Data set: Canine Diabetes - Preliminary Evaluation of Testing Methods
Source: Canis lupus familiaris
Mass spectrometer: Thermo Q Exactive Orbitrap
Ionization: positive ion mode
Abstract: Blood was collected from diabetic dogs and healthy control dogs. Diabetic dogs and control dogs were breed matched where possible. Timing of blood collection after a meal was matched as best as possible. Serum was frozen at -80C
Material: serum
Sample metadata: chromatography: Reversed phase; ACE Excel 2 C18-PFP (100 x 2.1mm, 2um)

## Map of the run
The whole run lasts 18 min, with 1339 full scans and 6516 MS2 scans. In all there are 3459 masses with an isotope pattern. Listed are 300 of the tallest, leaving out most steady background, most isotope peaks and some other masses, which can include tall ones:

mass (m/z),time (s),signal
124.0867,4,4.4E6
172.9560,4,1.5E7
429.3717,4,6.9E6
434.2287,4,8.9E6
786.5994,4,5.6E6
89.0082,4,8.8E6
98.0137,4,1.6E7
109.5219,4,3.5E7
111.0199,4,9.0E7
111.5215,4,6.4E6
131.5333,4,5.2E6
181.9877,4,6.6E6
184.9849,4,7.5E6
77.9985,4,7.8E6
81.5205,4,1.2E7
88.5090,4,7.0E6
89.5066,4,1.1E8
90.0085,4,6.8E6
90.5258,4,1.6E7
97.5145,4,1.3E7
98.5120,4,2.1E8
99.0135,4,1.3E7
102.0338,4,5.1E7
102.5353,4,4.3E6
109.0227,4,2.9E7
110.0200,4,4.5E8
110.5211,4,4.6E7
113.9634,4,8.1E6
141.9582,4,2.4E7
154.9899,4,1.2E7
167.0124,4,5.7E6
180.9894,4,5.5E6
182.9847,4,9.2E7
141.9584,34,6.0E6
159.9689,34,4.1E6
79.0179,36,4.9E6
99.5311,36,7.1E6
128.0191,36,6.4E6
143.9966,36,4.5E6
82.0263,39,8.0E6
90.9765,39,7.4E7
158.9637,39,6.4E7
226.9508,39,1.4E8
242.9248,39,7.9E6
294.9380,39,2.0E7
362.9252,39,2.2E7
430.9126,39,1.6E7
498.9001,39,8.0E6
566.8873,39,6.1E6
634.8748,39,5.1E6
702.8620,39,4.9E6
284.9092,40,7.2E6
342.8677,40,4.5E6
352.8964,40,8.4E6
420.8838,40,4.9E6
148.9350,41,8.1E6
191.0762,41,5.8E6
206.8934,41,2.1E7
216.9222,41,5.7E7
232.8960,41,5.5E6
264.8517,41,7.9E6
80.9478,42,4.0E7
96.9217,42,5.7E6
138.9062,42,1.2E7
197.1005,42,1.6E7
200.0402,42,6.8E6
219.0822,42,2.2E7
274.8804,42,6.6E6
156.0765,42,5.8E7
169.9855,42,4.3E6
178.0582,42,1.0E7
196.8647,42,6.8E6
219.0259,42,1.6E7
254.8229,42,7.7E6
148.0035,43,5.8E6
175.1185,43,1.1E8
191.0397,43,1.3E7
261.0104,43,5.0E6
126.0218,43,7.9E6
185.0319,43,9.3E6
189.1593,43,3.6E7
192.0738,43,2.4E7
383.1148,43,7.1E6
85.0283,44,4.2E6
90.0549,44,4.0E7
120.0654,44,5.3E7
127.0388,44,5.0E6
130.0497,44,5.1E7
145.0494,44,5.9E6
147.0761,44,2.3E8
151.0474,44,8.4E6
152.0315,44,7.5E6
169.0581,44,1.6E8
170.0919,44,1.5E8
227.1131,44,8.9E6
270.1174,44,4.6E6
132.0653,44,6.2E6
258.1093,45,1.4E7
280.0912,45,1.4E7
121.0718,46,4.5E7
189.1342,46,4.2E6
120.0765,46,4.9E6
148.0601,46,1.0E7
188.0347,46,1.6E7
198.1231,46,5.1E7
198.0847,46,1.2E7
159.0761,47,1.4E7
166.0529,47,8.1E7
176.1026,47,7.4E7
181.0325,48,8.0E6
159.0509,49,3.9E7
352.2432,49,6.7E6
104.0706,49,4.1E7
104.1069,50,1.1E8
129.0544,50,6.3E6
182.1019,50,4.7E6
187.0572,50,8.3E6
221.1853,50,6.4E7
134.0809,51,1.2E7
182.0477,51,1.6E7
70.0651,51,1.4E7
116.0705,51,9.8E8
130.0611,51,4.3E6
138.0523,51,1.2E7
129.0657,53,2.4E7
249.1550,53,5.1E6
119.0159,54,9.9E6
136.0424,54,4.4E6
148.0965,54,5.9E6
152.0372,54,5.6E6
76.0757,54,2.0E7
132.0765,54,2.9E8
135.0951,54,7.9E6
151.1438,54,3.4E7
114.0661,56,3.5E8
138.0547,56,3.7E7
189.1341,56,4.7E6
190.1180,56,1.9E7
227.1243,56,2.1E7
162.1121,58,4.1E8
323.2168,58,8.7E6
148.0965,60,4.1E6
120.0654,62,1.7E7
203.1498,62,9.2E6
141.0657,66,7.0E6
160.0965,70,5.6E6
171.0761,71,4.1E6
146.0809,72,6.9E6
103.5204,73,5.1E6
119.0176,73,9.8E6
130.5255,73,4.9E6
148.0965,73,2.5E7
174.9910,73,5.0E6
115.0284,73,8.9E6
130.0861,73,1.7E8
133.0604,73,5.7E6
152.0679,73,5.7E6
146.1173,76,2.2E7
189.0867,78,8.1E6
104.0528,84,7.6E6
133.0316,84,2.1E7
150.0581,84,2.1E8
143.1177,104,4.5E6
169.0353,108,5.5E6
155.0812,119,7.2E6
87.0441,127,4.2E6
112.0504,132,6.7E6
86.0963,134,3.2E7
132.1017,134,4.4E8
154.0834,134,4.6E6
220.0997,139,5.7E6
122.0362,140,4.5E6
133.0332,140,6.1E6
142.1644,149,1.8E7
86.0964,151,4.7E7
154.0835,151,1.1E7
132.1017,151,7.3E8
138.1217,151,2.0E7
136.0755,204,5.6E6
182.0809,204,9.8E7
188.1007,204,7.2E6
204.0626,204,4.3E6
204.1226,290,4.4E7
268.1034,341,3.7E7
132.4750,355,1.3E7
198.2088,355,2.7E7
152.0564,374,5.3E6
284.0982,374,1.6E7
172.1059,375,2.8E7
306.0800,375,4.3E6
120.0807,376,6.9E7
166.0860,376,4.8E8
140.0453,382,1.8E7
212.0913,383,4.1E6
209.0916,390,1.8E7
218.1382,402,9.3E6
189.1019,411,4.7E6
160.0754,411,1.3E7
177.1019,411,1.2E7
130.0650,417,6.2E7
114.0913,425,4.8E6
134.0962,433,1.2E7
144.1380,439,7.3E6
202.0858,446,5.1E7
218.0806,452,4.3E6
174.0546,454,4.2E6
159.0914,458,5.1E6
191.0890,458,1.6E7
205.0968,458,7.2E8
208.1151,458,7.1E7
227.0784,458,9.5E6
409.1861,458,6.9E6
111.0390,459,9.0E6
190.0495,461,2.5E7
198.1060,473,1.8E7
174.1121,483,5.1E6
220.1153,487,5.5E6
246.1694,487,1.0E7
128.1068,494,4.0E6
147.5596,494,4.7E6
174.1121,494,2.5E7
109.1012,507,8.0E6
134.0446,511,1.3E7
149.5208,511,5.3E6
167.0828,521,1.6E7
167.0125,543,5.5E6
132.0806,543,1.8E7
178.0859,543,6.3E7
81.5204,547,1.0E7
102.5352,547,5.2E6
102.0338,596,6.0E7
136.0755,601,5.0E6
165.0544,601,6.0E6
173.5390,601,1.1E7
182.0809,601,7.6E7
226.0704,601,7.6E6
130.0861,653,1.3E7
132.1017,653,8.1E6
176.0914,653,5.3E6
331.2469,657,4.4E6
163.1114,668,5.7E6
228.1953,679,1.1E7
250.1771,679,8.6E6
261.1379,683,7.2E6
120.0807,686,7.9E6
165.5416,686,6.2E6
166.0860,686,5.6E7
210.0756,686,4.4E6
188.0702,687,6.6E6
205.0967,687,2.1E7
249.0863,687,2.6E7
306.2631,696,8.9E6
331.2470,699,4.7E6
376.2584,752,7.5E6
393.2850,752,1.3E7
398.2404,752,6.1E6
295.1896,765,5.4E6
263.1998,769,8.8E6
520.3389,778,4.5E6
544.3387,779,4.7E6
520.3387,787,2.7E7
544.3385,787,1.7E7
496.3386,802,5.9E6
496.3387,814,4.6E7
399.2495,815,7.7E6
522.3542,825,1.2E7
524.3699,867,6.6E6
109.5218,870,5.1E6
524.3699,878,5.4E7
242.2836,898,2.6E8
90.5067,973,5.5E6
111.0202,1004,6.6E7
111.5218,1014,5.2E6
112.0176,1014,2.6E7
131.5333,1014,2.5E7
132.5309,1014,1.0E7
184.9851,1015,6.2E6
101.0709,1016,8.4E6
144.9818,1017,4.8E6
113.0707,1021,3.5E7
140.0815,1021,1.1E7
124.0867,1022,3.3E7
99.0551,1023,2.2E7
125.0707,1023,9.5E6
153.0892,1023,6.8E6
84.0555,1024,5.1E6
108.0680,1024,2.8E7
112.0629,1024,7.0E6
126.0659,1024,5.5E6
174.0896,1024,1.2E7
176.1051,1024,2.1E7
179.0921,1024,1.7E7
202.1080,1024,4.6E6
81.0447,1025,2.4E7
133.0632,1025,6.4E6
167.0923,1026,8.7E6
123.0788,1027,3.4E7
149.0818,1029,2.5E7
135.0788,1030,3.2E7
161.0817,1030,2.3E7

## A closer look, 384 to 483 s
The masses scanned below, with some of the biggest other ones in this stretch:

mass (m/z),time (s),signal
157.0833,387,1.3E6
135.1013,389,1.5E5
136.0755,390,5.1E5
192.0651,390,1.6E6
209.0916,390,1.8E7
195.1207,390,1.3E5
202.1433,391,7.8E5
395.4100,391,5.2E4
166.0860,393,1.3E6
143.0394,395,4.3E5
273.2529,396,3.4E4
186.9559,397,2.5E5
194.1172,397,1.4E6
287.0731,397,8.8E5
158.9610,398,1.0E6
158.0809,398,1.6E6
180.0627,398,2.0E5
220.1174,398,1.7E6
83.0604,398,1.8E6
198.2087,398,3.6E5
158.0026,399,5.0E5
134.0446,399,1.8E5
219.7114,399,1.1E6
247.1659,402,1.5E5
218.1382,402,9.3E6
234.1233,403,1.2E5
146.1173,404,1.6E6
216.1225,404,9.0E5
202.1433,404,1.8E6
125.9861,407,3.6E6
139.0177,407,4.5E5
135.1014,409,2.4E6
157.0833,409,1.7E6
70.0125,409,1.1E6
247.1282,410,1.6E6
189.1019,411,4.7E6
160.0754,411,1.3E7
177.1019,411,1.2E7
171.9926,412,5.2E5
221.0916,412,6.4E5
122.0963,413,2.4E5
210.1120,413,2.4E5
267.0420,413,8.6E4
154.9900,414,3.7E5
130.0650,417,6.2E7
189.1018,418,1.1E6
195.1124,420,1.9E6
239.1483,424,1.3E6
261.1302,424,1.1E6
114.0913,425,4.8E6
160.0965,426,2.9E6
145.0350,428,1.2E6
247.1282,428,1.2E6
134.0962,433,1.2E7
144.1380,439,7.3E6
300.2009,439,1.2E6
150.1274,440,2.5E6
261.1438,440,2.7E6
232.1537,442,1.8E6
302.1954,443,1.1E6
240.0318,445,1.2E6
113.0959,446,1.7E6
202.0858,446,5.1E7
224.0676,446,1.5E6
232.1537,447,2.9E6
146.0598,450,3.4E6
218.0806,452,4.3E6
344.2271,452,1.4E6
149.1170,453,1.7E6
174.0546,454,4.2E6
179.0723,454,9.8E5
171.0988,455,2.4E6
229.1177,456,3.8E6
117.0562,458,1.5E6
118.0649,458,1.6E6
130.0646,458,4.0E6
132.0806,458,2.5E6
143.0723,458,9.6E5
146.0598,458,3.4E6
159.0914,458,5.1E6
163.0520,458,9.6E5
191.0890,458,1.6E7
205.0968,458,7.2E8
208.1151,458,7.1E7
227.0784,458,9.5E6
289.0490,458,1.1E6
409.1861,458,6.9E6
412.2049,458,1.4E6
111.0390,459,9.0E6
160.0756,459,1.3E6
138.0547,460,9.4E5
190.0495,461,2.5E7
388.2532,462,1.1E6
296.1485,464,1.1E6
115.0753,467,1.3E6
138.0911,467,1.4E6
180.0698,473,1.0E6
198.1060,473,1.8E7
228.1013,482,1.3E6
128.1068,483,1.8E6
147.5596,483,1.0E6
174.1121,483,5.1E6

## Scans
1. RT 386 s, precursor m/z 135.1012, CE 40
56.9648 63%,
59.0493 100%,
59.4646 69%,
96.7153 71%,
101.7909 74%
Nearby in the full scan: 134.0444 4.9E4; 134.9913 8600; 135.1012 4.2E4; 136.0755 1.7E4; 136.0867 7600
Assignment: C6H15O3+; most likely C6H14O3 as [M+H]+. No structure assigned. Much of the strong signal is not assigned to this ion.

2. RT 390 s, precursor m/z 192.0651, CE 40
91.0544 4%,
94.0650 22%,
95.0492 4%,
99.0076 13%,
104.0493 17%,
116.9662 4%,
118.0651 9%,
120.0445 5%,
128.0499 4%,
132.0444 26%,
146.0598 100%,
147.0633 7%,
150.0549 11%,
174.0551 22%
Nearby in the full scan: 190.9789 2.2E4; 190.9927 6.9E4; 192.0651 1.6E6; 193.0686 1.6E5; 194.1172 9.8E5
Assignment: The ion is C10H10NO3+. (p = 1.00).
Peak assignments:
m/z 94.0650 C6H8N+ (loss of C4H2O3)
m/z 95.0492 C6H7O+ (loss of C4H3NO2)
m/z 99.0076 C4H3O3+ (loss of C6H7N)
m/z 104.0493 C7H6N+ (loss of C3H4O3)
m/z 118.0651 C8H8N+ (loss of C2H2O3)
m/z 120.0445 C7H6NO+ (loss of C3H4O2)
m/z 128.0499 C9H6N+ (loss of CH2O2 + H2O)
m/z 132.0444 C8H6NO+ (loss of C2H4O2)
m/z 146.0598 C9H8NO+ (loss of CH2O2)
m/z 150.0549 C8H8NO2+ (loss of C2H2O)
m/z 174.0551 C10H8NO2+ (loss of H2O)

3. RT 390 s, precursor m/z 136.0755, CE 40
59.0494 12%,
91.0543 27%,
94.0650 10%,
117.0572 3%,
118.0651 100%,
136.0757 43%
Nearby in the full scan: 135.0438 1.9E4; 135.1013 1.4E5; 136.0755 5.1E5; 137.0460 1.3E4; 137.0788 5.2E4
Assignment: The ion is C8H10NO+. May be an in-source fragment. (p = 1.00).
Peak assignments:
m/z 59.0494 C3H7O+ (loss of C5H3N)
m/z 91.0543 C7H7+ (loss of CH3NO)
m/z 94.0650 C6H8N+ (loss of C2H2O)
m/z 118.0651 C8H8N+ (loss of H2O)
m/z 136.0757 C8H10NO+ precursor

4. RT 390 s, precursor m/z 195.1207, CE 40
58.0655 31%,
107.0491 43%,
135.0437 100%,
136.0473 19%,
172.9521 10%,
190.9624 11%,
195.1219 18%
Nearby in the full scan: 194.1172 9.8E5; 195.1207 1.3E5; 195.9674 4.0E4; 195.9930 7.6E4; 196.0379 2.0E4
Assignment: [M]+ of C11H16NO2; best candidate, uncertain: (4-carboxyphenyl)methyl-trimethylazanium, C[N+](C)(C)Cc1ccc(C(=O)O)cc1. What was isolated is the M+1 isotope of that ion. (p = 0.53)

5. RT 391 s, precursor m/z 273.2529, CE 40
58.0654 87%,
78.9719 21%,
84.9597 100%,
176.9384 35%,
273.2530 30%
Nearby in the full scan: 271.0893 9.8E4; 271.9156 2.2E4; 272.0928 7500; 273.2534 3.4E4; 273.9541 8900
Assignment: Tentative composition C15H33N2O2+. This scan alone may not settle the call. Much of the strong signal is not assigned to this ion.

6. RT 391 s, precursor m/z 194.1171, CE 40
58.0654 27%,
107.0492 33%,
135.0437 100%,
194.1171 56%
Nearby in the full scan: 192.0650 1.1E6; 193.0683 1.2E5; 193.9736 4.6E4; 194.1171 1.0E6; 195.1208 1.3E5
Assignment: [M]+ of C11H16NO2; best candidate, uncertain: (4-carboxyphenyl)methyl-trimethylazanium, C[N+](C)(C)Cc1ccc(C(=O)O)cc1. (p = 0.58).
Peak assignments:
m/z 58.0654 C3H8N+
m/z 107.0492 C7H7O+ (loss of C4H9NO)
m/z 135.0437 C8H7O2+ (loss of C3H9N)
m/z 194.1171 C11H16NO2+ precursor
Candidates for C11H16NO2 [M]+, with the chance of each:
(4-carboxyphenyl)methyl-trimethylazanium, C[N+](C)(C)Cc1ccc(C(=O)O)cc1 0.58
(3-carboxyphenyl)methyl-trimethylazanium, C[N+](C)(C)Cc1cccc(C(=O)O)c1 0.06
other 0.36

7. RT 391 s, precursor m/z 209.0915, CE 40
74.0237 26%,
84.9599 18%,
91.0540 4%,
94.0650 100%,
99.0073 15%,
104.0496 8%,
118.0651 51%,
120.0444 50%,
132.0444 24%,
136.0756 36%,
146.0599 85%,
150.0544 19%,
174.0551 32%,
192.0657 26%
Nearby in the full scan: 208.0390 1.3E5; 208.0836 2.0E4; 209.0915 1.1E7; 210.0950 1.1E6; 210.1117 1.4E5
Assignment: C10H12N2O3, seen as [M+H]+. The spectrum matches Kynurenine, Nc1ccccc1C(=O)CC(N)C(=O)O (MSI level 2).
Peak assignments:
m/z 74.0237 C2H4NO2+
m/z 94.0650 C6H8N+ from *c1ccccc1N
m/z 99.0073 C4H3O3+
m/z 104.0496 C7H6N+
m/z 118.0651 C8H8N+ (loss of C2H5NO3)
m/z 120.0444 C7H6NO+ from *C(=O)c1ccccc1N
m/z 132.0444 C8H6NO+ (loss of C2H7NO2)
m/z 136.0756 C8H10NO+ from *CC(=O)c1ccccc1N
m/z 146.0599 C9H8NO+ (loss of CH5NO2)
m/z 150.0544 C8H8NO2+ (loss of C2H5NO)
m/z 174.0551 C10H8NO2+ (loss of H2O + NH3)
m/z 192.0657 C10H10NO3+ (loss of NH3)

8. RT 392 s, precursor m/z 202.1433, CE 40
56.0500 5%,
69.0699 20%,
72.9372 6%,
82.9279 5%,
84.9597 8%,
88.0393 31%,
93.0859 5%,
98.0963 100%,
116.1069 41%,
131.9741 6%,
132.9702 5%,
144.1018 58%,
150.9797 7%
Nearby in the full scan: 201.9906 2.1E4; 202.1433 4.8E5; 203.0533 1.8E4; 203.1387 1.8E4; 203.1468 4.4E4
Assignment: C10H20NO3+; most likely C10H19NO3 as [M+H]+. No structure assigned. (p = 0.98).
Peak assignments:
m/z 56.0500 C3H6N+
m/z 69.0699 C5H9+
m/z 88.0393 C3H6NO2+
m/z 98.0963 C6H12N+
m/z 116.1069 C6H14NO+ (loss of C4H6O2)
m/z 144.1018 C7H14NO2+ (loss of C3H6O)
Candidates for C10H19NO3 [M+H]+, with the chance of each:
CCC(C)C(NCCC(C)=O)C(=O)O (in silico) 0.20
CC(=O)CC(C)NC(C(=O)O)C(C)C 0.08
other 0.72

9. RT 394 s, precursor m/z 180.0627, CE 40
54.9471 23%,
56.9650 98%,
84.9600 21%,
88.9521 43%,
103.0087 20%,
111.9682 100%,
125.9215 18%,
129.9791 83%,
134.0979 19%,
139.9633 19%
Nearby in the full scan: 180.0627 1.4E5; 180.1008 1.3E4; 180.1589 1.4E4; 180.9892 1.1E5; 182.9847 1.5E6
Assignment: The ion is C7H11NNaO3+. This ion alone may not settle the call. Much of the strong signal is not assigned to this ion.

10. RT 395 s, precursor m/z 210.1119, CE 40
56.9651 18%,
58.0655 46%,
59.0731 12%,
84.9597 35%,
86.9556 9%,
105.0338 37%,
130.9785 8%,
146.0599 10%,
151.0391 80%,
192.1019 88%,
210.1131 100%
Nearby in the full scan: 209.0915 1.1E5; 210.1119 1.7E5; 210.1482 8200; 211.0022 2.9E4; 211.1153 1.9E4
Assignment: The ion is C11H16NO3+. (p = 0.98).
Peak assignments:
m/z 58.0655 C3H8N+
m/z 105.0338 C7H5O+
m/z 146.0599 C9H8NO+
m/z 151.0391 C8H7O3+ (loss of C3H9N)
m/z 192.1019 C11H14NO2+ (loss of H2O)
m/z 210.1131 C11H16NO3+ precursor

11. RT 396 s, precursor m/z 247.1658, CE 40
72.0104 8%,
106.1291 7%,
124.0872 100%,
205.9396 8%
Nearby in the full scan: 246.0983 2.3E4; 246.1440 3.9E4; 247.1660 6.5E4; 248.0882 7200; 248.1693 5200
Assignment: Tentative composition C12H19N6+. This scan alone may not settle the call. (p = 0.73).
Peak assignments:
m/z 124.0872 C6H10N3+

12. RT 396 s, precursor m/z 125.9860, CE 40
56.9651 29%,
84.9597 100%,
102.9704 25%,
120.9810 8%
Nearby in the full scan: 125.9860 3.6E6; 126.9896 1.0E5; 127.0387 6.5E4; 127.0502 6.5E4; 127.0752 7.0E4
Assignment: Reads as calcium adduct ion (CaC3H4NO2+). (p = 0.65)

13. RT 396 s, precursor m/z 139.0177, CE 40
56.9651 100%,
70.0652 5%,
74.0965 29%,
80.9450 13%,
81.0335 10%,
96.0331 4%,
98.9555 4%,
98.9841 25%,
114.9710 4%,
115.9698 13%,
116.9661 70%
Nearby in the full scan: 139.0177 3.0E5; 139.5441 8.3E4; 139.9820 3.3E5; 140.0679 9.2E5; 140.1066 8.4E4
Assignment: Reads as calcium adduct ion (CaC4H7N2O+). (p = 0.55)

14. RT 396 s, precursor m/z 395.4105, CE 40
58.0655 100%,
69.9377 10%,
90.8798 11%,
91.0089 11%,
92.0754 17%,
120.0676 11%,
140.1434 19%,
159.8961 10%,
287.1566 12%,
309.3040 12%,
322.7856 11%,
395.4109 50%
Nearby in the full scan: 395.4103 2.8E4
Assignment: C24H51N4+; most likely C24H50N4 as [M+H]+. No structure assigned. This scan alone may not settle the call. (p = 0.75).
Peak assignments:
m/z 58.0655 C3H8N+
m/z 140.1434 C9H18N+
m/z 395.4109 C24H51N4+ precursor

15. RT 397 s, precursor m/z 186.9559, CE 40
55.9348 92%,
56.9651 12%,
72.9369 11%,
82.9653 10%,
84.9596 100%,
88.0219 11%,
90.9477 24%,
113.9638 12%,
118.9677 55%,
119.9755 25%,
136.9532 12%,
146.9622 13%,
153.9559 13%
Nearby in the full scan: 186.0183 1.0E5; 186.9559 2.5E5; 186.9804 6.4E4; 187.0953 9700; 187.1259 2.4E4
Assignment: Likely inorganic or metal-containing ion. (p = 0.80)

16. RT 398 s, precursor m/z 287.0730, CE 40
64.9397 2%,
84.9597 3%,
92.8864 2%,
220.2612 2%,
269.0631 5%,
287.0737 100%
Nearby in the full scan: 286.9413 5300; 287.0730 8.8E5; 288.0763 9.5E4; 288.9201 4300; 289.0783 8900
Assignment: Tentative composition C10H16NaO8+.

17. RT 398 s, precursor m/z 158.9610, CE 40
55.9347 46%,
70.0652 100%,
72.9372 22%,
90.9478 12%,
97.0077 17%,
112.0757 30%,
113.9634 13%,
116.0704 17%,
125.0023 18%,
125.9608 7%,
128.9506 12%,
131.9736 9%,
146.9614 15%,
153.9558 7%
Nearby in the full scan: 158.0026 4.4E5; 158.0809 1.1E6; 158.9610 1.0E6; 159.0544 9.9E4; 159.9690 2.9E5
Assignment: Reads as iron adduct ion (FeC3H5NO3+). (p = 0.97)

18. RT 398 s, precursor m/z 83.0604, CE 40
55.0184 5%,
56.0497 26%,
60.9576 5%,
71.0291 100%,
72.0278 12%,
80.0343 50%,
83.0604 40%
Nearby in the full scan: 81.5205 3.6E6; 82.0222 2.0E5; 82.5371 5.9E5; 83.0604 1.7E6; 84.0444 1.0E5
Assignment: Tentative composition C4H7N2+. Much of the strong signal is not assigned to this ion.

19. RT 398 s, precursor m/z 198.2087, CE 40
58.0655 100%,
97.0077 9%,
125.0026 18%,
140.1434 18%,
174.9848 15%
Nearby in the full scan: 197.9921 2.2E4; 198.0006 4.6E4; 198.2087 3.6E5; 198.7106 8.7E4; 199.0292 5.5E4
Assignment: Unassigned.

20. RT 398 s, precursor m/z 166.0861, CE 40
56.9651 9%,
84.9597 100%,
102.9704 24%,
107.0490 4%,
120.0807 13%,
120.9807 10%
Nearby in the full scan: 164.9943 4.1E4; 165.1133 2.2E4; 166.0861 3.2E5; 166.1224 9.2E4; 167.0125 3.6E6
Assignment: The ion is C9H12NO2+. Much of the strong signal is not assigned to this ion.

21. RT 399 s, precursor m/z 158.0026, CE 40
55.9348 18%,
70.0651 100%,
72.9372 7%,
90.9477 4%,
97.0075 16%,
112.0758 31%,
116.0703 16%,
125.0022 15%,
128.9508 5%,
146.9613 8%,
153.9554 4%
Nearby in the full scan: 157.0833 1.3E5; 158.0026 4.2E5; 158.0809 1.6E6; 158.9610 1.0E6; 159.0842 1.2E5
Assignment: Likely inorganic or metal-containing ion. This scan alone may not settle the call. (p = 0.78) The spectrum may be mixed.

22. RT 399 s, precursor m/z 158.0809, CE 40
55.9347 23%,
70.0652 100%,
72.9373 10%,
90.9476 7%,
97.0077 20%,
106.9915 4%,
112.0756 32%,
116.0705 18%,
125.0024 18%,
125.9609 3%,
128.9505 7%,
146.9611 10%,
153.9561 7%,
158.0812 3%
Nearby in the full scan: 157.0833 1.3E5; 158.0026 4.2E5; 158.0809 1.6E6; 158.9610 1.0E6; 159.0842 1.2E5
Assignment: Likely N-acetylproline, CC(=O)N1CCCC1C(=O)O (C7H11NO3, [M+H]+). (p = 0.77).
Peak assignments:
m/z 70.0652 C4H8N+ pyrrolinium (proline/pyrrolidine immonium)
m/z 112.0756 C6H10NO+ (loss of CH2O2)
m/z 116.0705 C5H10NO2+ (loss of C2H2O)
m/z 158.0812 C7H12NO3+ precursor
Candidates for C7H11NO3 [M+H]+, with the chance of each:
N-acetylproline, CC(=O)N1CCCC1C(=O)O 0.77
2-acetamidopent-4-enoic acid, C=CCC(NC(C)=O)C(=O)O 0.03
other 0.20

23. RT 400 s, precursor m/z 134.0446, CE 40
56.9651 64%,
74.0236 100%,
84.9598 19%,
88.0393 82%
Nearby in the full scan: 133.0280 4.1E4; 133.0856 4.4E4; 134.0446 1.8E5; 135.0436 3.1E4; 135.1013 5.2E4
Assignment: Aspartic acid, NC(CC(=O)O)C(=O)O; C4H7NO4, [M+H]+. No standard was run. (p = 0.92).
Peak assignments:
m/z 74.0236 C2H4NO2+ (loss of C2H4O2)
m/z 88.0393 C3H6NO2+ (loss of CH2O2)
Candidates for C4H7NO4 [M+H]+, with the chance of each:
Aspartic acid, NC(CC(=O)O)C(=O)O 0.92
other 0.08

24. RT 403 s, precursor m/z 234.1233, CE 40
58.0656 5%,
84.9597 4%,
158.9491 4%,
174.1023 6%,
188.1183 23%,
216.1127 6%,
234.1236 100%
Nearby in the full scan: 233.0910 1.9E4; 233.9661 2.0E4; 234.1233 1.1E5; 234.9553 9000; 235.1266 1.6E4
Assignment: C12H16N3O2+; most likely C12H15N3O2 as [M+H]+. No structure assigned. (p = 0.70).
Peak assignments:
m/z 58.0656 C3H8N+
m/z 174.1023 C10H12N3+ (loss of C2H4O2)
m/z 188.1183 C11H14N3+ (loss of CH2O2)
m/z 216.1127 C12H14N3O+ (loss of H2O)
m/z 234.1236 C12H16N3O2+ precursor

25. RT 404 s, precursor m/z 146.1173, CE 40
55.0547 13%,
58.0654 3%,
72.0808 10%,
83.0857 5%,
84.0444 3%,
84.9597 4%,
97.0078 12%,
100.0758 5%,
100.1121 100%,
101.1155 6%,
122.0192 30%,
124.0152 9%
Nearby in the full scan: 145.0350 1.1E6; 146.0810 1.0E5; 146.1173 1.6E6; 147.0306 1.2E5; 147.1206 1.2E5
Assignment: The ion is C7H16NO2+. (p = 1.00).
Peak assignments:
m/z 55.0547 C4H7+ (loss of C3H9NO2)
m/z 72.0808 C4H10N+ (loss of C3H6O2)
m/z 83.0857 C6H11+ (loss of CH5NO2)
m/z 100.0758 C5H10NO+ (loss of C2H6O)
m/z 100.1121 C6H14N+ (loss of CH2O2)

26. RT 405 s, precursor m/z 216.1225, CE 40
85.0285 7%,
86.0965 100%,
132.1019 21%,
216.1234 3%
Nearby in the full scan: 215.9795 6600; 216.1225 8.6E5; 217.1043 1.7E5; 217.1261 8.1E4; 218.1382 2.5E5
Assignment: C10H18NO4+; most likely C10H17NO4 as [M+H]+. No structure assigned. (p = 0.97).
Peak assignments:
m/z 85.0285 C4H5O2+
m/z 86.0965 C5H12N+
m/z 132.1019 C6H14NO2+ (loss of C4H4O2)
m/z 216.1234 C10H18NO4+ precursor
Candidates for C10H17NO4 [M+H]+, with the chance of each:
4-methyl-2-(4-oxobutanoylamino)pentanoic acid, CC(C)CC(NC(=O)CCC=O)C(=O)O 0.26
CCC(C)C(NC(=O)CCC=O)C(=O)O (in silico) 0.11
other 0.63

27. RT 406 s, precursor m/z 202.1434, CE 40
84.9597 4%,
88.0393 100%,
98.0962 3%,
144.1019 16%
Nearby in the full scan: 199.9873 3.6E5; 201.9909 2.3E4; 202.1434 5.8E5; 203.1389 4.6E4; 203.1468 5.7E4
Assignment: C10H20NO3+; most likely C10H19NO3 as [M+H]+. No structure assigned. (p = 0.95). Class: Carboxylic acids and derivatives.
Peak assignments:
m/z 88.0393 C3H6NO2+
m/z 144.1019 C7H14NO2+ (loss of C3H6O)
Candidates for C10H19NO3 [M+H]+, with the chance of each:
CC(=O)CCNC(CC(C)C)C(=O)O (in silico) 0.21
other 0.79

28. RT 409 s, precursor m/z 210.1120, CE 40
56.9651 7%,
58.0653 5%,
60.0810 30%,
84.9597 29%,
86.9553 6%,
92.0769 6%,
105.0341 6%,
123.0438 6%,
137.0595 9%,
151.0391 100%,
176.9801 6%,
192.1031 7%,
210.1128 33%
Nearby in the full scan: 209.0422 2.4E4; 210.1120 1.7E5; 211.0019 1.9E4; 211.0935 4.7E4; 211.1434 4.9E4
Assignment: The ion is C11H16NO3+. (p = 0.99).
Peak assignments:
m/z 58.0653 C3H8N+
m/z 60.0810 C3H10N+
m/z 105.0341 C7H5O+
m/z 123.0438 C7H7O2+ (loss of C4H9NO)
m/z 137.0595 C8H9O2+ (loss of C3H7NO)
m/z 151.0391 C8H7O3+ (loss of C3H9N)
m/z 210.1128 C11H16NO3+ precursor
Candidates for C11H16NO3 [M]+, with the chance of each:
[2-(3,4-dihydroxyphenyl)-2-oxoethyl]-trimethylammonium, C[N+](C)(C)CC(=O)c1ccc(O)c(O)c1 0.35
other 0.65

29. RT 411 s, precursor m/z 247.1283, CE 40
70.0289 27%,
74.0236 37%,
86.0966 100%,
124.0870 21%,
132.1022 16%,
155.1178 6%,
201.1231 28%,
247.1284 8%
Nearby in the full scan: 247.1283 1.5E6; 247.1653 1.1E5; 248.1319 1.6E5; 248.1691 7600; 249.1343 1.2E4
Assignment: C10H19N2O5+; most likely C10H18N2O5 as [M+H]+. No structure assigned. (p = 0.98).
Peak assignments:
m/z 70.0289 C3H4NO+
m/z 74.0236 C2H4NO2+
m/z 86.0966 C5H12N+
m/z 132.1022 C6H14NO2+
m/z 155.1178 C8H15N2O+ (loss of C2H4O4)
m/z 201.1231 C9H17N2O3+ (loss of CH2O2)
m/z 247.1284 C10H19N2O5+ precursor
Candidates for C10H18N2O5 [M+H]+, with the chance of each:
beta-Aspartylleucine, CC(C)CC(NC(=O)CC(N)C(=O)O)C(=O)O 0.43
Asp-Ile, CCC(C)C(NC(=O)C(N)CC(=O)O)C(=O)O 0.03
other 0.54

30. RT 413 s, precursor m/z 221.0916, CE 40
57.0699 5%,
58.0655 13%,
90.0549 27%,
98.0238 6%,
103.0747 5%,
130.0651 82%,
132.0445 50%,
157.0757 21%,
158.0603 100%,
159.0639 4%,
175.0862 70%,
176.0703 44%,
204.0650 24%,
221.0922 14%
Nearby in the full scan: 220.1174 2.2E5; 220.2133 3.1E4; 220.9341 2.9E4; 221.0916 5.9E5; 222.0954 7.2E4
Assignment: [M+H]+ of C11H12N2O3; best candidate, uncertain: Oxindolylalanine, NC(CC1C(=O)Nc2ccccc21)C(=O)O. (p = 0.61).
Peak assignments:
m/z 57.0699 C4H9+
m/z 58.0655 C3H8N+
m/z 90.0549 C3H8NO2+
m/z 98.0238 C4H4NO2+
m/z 130.0651 C9H8N+ (loss of C2H5NO3)
m/z 132.0445 C8H6NO+ (loss of C3H7NO2)
m/z 157.0757 C10H9N2+ (loss of CH2O2 + H2O)
m/z 158.0603 C10H8NO+ (loss of CH5NO2)
m/z 175.0862 C10H11N2O+ (loss of CH2O2)
m/z 176.0703 C10H10NO2+ (loss of CH3NO)
m/z 204.0650 C11H10NO3+ (loss of NH3)
m/z 221.0922 C11H13N2O3+ precursor
Candidates for C11H12N2O3 [M+H]+, with the chance of each:
Oxindolylalanine, NC(CC1C(=O)Nc2ccccc21)C(=O)O 0.61
O=C(O)C1CC2c3ccccc3NOC2N1 0.04
2-(3-amino-2-oxo-3,4-dihydro-1H-quinolin-4-yl)acetic acid, NC1C(=O)Nc2ccccc2C1CC(=O)O 0.04
O=C(O)C1CC2(O)c3ccccc3NC2N1 0.03
other 0.28

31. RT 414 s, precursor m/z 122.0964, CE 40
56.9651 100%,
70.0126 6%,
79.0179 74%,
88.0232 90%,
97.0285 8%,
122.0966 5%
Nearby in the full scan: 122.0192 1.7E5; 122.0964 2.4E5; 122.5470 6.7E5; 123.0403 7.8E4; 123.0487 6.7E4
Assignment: Tentative composition C8H12N+. The call may need more than this one scan. Much of the strong signal is not assigned to this ion. The spectrum may be mixed.

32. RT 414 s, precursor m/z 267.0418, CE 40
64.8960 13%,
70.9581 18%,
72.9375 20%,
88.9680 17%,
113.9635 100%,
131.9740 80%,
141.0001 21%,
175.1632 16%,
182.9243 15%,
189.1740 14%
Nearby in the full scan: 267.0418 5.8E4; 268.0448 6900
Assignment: Likely inorganic or metal-containing ion. (p = 0.80)

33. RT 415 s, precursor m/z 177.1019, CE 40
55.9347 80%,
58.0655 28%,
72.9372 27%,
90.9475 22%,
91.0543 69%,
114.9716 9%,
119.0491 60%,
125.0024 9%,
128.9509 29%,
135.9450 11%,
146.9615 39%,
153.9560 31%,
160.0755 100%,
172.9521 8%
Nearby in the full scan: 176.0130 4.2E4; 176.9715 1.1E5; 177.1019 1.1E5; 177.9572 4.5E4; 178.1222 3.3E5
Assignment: C10H13N2O+; most likely C10H12N2O as [M+H]+. No structure assigned. (p = 0.70) The spectrum may be mixed.
Peak assignments:
m/z 58.0655 C3H8N+
m/z 91.0543 C7H7+ (loss of C3H6N2O)
m/z 119.0491 C8H7O+ (loss of C2H6N2)
m/z 160.0755 C10H10NO+ (loss of NH3)

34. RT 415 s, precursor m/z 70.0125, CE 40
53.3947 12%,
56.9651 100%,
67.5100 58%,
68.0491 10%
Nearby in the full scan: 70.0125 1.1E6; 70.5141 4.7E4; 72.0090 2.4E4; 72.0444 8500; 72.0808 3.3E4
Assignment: Likely inorganic or metal-containing ion. This scan alone may not settle the call. (p = 0.78)

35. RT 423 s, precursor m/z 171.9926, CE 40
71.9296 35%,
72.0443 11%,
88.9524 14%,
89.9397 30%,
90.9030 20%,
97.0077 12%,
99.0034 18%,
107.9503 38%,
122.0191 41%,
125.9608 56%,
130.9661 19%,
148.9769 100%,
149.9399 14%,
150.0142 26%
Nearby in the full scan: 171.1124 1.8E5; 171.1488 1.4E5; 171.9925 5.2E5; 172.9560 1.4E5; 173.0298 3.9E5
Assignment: Likely inorganic or metal-containing ion. (p = 0.80)

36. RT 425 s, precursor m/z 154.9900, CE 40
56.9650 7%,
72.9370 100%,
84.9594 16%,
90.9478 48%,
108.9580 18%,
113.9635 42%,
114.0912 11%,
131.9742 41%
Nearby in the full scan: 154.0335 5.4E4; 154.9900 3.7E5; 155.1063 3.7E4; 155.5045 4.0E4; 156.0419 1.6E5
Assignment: Likely inorganic or metal-containing ion. (p = 0.80)

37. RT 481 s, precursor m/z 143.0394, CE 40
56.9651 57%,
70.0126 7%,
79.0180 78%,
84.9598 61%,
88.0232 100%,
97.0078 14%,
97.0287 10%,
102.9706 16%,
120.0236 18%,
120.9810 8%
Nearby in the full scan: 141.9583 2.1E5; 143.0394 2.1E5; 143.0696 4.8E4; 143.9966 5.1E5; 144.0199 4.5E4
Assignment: Not annotated.

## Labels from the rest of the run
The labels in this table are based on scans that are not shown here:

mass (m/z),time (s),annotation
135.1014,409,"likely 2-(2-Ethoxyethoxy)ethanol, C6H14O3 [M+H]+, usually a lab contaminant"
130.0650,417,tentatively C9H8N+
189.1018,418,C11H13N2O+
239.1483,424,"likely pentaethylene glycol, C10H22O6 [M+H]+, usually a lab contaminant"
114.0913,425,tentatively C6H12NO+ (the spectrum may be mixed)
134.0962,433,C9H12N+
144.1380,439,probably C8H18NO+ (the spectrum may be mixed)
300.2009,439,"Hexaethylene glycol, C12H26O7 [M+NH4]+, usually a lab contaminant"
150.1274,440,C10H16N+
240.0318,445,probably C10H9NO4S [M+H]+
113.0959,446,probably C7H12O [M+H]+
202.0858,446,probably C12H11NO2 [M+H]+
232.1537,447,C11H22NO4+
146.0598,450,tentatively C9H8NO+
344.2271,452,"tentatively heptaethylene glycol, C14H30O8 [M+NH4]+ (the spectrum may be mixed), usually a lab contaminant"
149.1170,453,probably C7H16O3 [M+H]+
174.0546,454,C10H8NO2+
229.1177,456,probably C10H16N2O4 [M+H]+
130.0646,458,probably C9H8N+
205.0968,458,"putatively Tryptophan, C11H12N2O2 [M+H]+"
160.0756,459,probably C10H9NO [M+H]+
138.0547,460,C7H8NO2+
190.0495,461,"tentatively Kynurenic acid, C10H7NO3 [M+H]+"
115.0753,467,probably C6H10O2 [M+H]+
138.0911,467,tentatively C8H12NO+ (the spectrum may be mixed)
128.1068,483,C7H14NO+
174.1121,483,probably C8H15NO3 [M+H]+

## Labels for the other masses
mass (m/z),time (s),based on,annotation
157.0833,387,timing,probably [M+Na]+ of the molecule that gives 135.1013 (C6H14O3)
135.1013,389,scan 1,probably C6H14O3 [M+H]+ (the spectrum may be mixed)
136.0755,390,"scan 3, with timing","C8H10NO+, probably an in-source fragment of the molecule that gives 209.0916 (putatively Kynurenine)"
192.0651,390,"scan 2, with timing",probably [M+H-NH3]+ of the molecule that gives 209.0916 (putatively Kynurenine)
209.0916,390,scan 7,"putatively Kynurenine, C10H12N2O3 [M+H]+"
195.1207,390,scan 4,perhaps an isotope peak of C11H16NO2+
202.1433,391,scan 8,probably C10H19NO3 [M+H]+
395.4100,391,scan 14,probably C24H50N4 [M+H]+
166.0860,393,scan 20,probably C9H12NO2+ (the spectrum may be mixed)
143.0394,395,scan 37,no label
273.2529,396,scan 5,tentatively C15H33N2O2+ (the spectrum may be mixed)
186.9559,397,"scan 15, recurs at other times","probably an inorganic or metal-containing ion (perhaps background, or a peak's tail)"
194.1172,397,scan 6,"tentatively (4-carboxyphenyl)methyl-trimethylazanium, C11H16NO2 [M]+, usually a lab contaminant"
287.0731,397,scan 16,tentatively C10H16NaO8+
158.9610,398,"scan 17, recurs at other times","probably an iron adduct ion (perhaps background, or a peak's tail)"
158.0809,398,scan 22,"likely N-acetylproline, C7H11NO3 [M+H]+"
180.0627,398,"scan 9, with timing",probably [M+Na]+ of the molecule that gives 158.0809 (likely N-acetylproline)
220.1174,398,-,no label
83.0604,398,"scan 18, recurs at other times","tentatively C4H7N2+ (the spectrum may be mixed) (perhaps background, or a peak's tail)"
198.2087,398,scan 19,no label
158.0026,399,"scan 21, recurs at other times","probably an inorganic or metal-containing ion (perhaps background, or a peak's tail)"
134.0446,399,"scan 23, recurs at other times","Aspartic acid, C4H7NO4 [M+H]+ (perhaps background, or a peak's tail)"
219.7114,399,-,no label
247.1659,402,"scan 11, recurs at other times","tentatively C12H19N6+ (perhaps background, or a peak's tail)"
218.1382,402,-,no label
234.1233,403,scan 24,probably C12H15N3O2 [M+H]+
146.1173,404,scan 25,C7H16NO2+
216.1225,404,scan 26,probably C10H17NO4 [M+H]+
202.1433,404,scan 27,probably C10H19NO3 [M+H]+
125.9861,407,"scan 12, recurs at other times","probably a calcium adduct ion (perhaps background, or a peak's tail)"
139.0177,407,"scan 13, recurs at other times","probably a calcium adduct ion (perhaps background, or a peak's tail)"
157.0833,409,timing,"probably [M+Na]+ of the molecule that gives 135.1014 (likely 2-(2-Ethoxyethoxy)ethanol), usually a lab contaminant"
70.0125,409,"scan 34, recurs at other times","probably an inorganic or metal-containing ion (perhaps background, or a peak's tail)"
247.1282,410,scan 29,probably C10H18N2O5 [M+H]+
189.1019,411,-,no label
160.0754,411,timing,probably [M+H-NH3]+ of the molecule that gives 177.1019 (C10H12N2O)
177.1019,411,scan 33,probably C10H12N2O [M+H]+ (the spectrum may be mixed)
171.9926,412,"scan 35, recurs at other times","probably an inorganic or metal-containing ion (perhaps background, or a peak's tail)"
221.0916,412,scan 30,"tentatively Oxindolylalanine, C11H12N2O3 [M+H]+"
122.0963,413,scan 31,tentatively C8H12N+ (the spectrum may be mixed)
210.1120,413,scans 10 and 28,C11H16NO3+
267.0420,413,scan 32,probably an inorganic or metal-containing ion
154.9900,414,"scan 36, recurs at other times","probably an inorganic or metal-containing ion (perhaps background, or a peak's tail)"
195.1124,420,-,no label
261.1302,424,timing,"probably [M+Na]+ of the molecule that gives 239.1483 (likely pentaethylene glycol), usually a lab contaminant"
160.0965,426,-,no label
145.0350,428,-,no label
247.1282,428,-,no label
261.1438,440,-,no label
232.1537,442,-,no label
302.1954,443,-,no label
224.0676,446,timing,probably [M+Na]+ of the molecule that gives 202.0858 (C12H11NO2)
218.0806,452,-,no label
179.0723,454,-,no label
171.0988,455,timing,probably [M+Na]+ of the molecule that gives 149.1170 (C7H16O3)
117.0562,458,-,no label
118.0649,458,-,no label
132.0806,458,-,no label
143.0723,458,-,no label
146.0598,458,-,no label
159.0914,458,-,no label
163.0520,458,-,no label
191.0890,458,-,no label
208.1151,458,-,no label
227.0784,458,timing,probably [M+Na]+ of the molecule that gives 205.0968 (putatively Tryptophan)
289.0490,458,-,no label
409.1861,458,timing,probably [2M+H]+ of the molecule that gives 205.0968 (putatively Tryptophan)
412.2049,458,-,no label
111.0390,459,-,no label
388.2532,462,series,"probably an ethoxylated polymer, one of a series 44.026 Da apart in neutral mass"
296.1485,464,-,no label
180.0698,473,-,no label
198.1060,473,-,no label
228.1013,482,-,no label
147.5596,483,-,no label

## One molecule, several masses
- At 389 s, 2 masses probably come from one molecule, C6H14O3: 135.1013 [M+H]+ and 157.0833 [M+Na]+.
- At 390 s, 3 masses probably come from one molecule, putatively Kynurenine (C10H12N2O3): 209.0916 [M+H]+, 192.0651 [M+H-NH3]+ and 136.0755 fragment.
- At 398 s, 2 masses probably come from one molecule, likely N-acetylproline (C7H11NO3): 158.0809 [M+H]+ and 180.0627 [M+Na]+.
- At 409 s, 2 masses probably come from one molecule, likely 2-(2-Ethoxyethoxy)ethanol (C6H14O3), usually a lab contaminant: 135.1014 [M+H]+ and 157.0833 [M+Na]+.
- At 411 s, 2 masses probably come from one molecule, C10H12N2O: 177.1019 [M+H]+ and 160.0754 [M+H-NH3]+.
- At 424 s, 2 masses probably come from one molecule, likely pentaethylene glycol (C10H22O6), usually a lab contaminant: 239.1483 [M+H]+ and 261.1302 [M+Na]+.
- At 446 s, 2 masses probably come from one molecule, C12H11NO2: 202.0858 [M+H]+ and 224.0676 [M+Na]+.
- At 453 s, 2 masses probably come from one molecule, C7H16O3: 149.1170 [M+H]+ and 171.0988 [M+Na]+.
- At 458 s, 3 masses probably come from one molecule, putatively Tryptophan (C11H12N2O2): 205.0968 [M+H]+, 227.0784 [M+Na]+ and 409.1861 [2M+H]+.